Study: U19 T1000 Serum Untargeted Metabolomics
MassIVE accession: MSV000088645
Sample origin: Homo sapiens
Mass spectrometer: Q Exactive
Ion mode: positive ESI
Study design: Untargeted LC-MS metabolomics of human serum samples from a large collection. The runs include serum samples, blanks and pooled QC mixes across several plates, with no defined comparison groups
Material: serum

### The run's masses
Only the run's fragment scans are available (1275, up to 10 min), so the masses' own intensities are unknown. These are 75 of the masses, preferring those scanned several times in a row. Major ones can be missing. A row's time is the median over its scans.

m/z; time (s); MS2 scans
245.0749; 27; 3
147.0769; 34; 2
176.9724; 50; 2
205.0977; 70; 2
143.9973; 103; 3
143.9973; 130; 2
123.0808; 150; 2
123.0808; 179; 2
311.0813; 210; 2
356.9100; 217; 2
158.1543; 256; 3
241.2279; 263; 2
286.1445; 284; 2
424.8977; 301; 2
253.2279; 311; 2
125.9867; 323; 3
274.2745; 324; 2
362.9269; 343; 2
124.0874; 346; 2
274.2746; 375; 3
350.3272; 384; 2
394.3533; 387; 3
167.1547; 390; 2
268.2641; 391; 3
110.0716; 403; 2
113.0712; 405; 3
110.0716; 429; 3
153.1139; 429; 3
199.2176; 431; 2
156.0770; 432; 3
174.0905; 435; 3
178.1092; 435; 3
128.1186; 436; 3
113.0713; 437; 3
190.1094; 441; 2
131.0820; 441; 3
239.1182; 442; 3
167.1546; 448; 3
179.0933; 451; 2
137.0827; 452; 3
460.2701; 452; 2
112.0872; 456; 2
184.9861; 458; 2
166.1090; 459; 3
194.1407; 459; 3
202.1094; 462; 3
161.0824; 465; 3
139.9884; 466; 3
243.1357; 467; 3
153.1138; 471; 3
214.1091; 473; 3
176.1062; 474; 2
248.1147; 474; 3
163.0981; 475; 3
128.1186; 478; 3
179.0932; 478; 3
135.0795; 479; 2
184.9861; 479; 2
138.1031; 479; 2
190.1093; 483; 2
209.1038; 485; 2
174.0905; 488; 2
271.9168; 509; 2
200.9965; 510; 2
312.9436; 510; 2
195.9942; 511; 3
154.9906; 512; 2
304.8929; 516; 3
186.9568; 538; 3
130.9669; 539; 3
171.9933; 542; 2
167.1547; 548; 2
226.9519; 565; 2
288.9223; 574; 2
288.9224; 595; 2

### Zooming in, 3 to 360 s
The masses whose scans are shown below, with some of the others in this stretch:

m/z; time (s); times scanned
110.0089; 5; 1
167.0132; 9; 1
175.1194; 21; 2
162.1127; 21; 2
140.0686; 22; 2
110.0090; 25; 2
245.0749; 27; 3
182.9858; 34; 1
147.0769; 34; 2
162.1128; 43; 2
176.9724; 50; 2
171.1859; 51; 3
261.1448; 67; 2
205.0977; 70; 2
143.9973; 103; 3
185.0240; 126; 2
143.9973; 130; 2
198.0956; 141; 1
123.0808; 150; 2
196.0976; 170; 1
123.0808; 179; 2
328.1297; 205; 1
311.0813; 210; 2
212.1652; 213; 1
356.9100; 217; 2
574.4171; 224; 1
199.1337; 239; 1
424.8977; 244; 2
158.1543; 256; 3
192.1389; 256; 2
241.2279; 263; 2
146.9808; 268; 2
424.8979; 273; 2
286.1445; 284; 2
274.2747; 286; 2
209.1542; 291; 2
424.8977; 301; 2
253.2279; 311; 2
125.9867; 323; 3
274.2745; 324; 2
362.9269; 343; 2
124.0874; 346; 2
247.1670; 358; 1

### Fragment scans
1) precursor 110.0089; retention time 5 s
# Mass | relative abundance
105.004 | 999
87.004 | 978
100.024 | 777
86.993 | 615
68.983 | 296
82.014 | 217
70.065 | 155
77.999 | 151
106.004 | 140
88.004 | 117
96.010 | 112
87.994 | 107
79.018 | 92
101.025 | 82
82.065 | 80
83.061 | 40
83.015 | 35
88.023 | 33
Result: Reads as magnesium adduct ion (MgC3H4NO2+).

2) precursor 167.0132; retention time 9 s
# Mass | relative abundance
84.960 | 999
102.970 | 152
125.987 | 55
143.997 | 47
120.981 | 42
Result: Reads as inorganic or metal-containing ion.

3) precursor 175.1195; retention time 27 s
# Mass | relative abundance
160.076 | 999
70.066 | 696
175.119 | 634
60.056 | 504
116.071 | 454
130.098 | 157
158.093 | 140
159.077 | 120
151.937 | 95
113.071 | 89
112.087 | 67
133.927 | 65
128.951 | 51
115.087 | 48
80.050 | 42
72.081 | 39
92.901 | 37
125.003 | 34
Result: Likely Arginine, NC(N)=NCCCC(N)C(=O)O (C6H14N4O2, [M+H]+). Likely class: Carboxylic acids and derivatives.
Annotated peaks: 70.066 = C4H8N+; 80.050 = C5H6N+; 112.087 = C5H10N3+ loss of CH5NO2; 113.071 = C5H9N2O+ loss of CH6N2O; 115.087 = C5H11N2O+ loss of CH4N2O; 116.071 = C5H10NO2+ from *CCCC(N)C(=O)O; 130.098 = C5H12N3O+ loss of CH3NO; 158.093 = C6H12N3O2+ loss of NH3; 175.119 = C6H15N4O2+ (precursor)
Possible structures for C6H14N4O2 [M+H]+ (probability): Arginine, NC(N)=NCCCC(N)C(=O)O: 79%; other: 21%

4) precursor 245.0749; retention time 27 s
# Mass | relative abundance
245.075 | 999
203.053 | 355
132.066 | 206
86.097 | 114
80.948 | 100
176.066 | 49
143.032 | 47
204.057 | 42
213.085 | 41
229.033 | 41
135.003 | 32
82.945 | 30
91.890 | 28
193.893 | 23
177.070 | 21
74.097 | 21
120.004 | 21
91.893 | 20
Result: Ion formula probably C7H14N2NaO6+.
Annotated peaks: 74.097 = C4H12N+; 86.097 = C5H12N+; 132.066 = C5H10NO3+; 135.003 = C2H3N2O5+; 143.032 = C4H8NaO4+; 203.053 = C6H12NaO6+ loss of CH2N2; 245.075 = C7H14N2NaO6+ (precursor)
Possible structures for C7H14N2O6 [M+Na]+ (probability): N#CNC(O)C(O)C(O)C(O)C(O)CO (in silico): 12%; other: 88%

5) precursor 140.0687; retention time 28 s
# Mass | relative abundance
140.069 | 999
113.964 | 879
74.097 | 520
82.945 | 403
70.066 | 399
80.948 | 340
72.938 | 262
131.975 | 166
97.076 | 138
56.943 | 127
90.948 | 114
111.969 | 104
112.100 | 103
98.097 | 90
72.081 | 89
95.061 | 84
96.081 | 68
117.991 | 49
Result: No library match. No confident formula. Small ions: 95.061 C5H7N2+, 72.081 C4H10N+, 70.066 C4H8N+. Often a marker: 70.066 (proline immonium); isomers are possible.

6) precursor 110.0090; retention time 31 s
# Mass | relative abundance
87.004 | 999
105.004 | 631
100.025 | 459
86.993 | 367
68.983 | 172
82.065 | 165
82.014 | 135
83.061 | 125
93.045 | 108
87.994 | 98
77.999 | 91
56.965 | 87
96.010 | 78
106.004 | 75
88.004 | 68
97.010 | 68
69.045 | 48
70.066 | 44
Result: Reads as magnesium adduct ion (MgC3H4NO2+).

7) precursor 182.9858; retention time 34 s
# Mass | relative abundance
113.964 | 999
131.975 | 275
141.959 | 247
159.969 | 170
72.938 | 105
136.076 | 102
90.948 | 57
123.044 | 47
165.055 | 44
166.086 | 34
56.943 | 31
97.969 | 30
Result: Reads as inorganic or metal-containing ion.

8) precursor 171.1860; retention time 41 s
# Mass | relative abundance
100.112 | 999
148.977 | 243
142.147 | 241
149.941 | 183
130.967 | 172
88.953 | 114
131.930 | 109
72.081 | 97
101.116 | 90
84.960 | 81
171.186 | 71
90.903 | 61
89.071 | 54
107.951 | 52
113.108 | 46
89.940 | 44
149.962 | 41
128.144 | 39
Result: Ion C10H23N2+, likely [M+H]+ of C10H22N2; structure open.
Annotated peaks: 72.081 = C4H10N+ loss of C6H13N; 100.112 = C6H14N+ loss of C4H9N; 113.108 = C6H13N2+ loss of C4H10; 171.186 = C10H23N2+ (precursor)
Possible structures for C10H22N2 [M+H]+ (probability): N,N,N',N'-tetraethylethene-1,2-diamine, CCN(C=CN(CC)CC)CC: 17%; other: 83%

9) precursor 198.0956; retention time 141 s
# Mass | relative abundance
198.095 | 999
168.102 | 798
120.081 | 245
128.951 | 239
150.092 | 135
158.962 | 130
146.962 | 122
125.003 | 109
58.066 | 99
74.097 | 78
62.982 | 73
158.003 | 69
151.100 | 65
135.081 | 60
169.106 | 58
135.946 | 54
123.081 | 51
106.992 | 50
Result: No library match. No confident formula. Precursor loses CH4S to 150.092. Small ions: 150.092 C9H12NO+, 123.081 C8H11O+, 120.081 C8H10N+, 74.097 C4H12N+, 58.066 C3H8N+. Often a marker: 120.081 (phenylalanine immonium); isomers are possible.

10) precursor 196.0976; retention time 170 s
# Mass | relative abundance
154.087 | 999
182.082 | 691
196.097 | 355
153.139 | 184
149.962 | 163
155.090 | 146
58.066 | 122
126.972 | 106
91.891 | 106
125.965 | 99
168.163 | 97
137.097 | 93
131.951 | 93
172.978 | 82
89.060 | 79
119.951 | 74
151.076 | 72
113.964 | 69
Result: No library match. Formula candidates: C10H14NO3+ 0.30. Precursor loses C2H2O to 154.087. Small ions: 154.087 C8H12NO2+, 151.076 C9H11O2+, 89.060 C4H9O2+, 58.066 C3H8N+.

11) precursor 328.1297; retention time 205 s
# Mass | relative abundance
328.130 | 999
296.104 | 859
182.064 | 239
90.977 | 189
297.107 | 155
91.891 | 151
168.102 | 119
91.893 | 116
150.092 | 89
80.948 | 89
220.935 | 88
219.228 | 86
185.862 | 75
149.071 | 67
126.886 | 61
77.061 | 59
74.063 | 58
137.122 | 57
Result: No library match. No confident formula. Precursor loses CH4O to 296.104. Small ions: 150.092 C9H12NO+.

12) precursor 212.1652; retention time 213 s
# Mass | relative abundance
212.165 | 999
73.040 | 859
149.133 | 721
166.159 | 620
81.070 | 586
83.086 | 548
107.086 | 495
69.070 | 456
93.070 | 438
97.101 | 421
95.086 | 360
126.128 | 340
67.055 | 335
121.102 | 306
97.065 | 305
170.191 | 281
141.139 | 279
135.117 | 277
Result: Ion formula C12H22NO2+; adduct and structure open.
Annotated peaks: 67.055 = C5H7+; 69.070 = C5H9+; 81.070 = C6H9+; 83.086 = C6H11+; 93.070 = C7H9+; 95.086 = C7H11+; 97.065 = C6H9O+; 97.101 = C7H13+; 107.086 = C8H11+; 121.102 = C9H13+ loss of C3H9NO2; 126.128 = C8H16N+ loss of C4H6O2; 135.117 = C10H15+ loss of C2H7NO2; 149.133 = C11H17+ loss of CH5NO2; 166.159 = C11H20N+ loss of CH2O2; 212.165 = C12H22NO2+ (precursor)

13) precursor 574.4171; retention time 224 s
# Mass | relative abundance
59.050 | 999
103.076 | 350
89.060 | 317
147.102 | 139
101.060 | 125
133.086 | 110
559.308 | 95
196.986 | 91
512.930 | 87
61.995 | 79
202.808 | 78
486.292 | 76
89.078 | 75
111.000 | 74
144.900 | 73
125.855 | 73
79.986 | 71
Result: Ion C27H60NO11+, likely [M+NH4]+ of C27H56O11; structure open. Likely class: Organooxygen compounds.
Annotated peaks: 59.050 = C3H7O+; 89.060 = C4H9O2+; 101.060 = C5H9O2+; 103.076 = C5H11O2+; 133.086 = C6H13O3+; 147.102 = C7H15O3+

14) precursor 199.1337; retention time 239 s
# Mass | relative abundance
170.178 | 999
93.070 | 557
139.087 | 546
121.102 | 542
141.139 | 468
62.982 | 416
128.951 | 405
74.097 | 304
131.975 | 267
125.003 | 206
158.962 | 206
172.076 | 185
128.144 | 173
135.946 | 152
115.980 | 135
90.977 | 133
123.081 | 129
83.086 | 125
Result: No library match. No confident formula. Small ions: 141.139 C8H17N2+, 139.087 C7H11N2O+, 123.081 C8H11O+, 121.102 C9H13+, 93.070 C7H9+, 83.086 C6H11+, 74.097 C4H12N+.

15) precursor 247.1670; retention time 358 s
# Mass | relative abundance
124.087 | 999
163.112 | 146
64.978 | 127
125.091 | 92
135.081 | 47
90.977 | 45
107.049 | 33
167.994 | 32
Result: Possibly a dimer of the ion at 124.087. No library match. No confident formula. Small ions: 124.087 C6H10N3+.

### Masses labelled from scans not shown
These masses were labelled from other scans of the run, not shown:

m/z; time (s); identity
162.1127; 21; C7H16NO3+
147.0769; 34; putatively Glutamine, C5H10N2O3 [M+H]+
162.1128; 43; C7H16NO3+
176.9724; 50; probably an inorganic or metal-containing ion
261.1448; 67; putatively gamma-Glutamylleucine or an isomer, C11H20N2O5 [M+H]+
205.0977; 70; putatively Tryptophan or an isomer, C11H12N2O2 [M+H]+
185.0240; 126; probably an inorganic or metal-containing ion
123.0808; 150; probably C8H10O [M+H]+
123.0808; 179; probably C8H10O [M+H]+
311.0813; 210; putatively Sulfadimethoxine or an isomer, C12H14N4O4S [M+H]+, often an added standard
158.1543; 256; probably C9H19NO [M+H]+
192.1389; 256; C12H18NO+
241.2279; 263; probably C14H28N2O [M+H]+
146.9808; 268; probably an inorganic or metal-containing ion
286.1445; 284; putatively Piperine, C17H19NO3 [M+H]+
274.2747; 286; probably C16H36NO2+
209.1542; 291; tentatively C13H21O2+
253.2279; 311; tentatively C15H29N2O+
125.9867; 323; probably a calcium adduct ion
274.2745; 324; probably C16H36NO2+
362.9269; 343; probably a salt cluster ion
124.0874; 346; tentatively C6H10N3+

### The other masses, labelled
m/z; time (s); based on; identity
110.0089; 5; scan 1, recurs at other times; probably a magnesium adduct ion (perhaps background, or a peak's tail)
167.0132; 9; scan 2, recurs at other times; probably an inorganic or metal-containing ion (perhaps background, or a peak's tail)
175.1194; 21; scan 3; likely Arginine, C6H14N4O2 [M+H]+
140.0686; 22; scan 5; unknown
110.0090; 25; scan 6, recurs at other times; probably a magnesium adduct ion (perhaps background, or a peak's tail)
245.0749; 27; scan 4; tentatively C7H14N2NaO6+
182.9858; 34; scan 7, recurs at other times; probably an inorganic or metal-containing ion (perhaps background, or a peak's tail)
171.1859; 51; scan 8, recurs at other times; probably C10H22N2 [M+H]+ (perhaps background, or a peak's tail)
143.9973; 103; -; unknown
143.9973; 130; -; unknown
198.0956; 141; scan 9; unknown
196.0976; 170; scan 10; unknown
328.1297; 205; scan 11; unknown
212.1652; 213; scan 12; C12H22NO2+
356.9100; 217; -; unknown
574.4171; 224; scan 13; probably C27H56O11 [M+NH4]+
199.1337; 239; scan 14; unknown
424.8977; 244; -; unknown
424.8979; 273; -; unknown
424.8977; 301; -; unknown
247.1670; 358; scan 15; unknown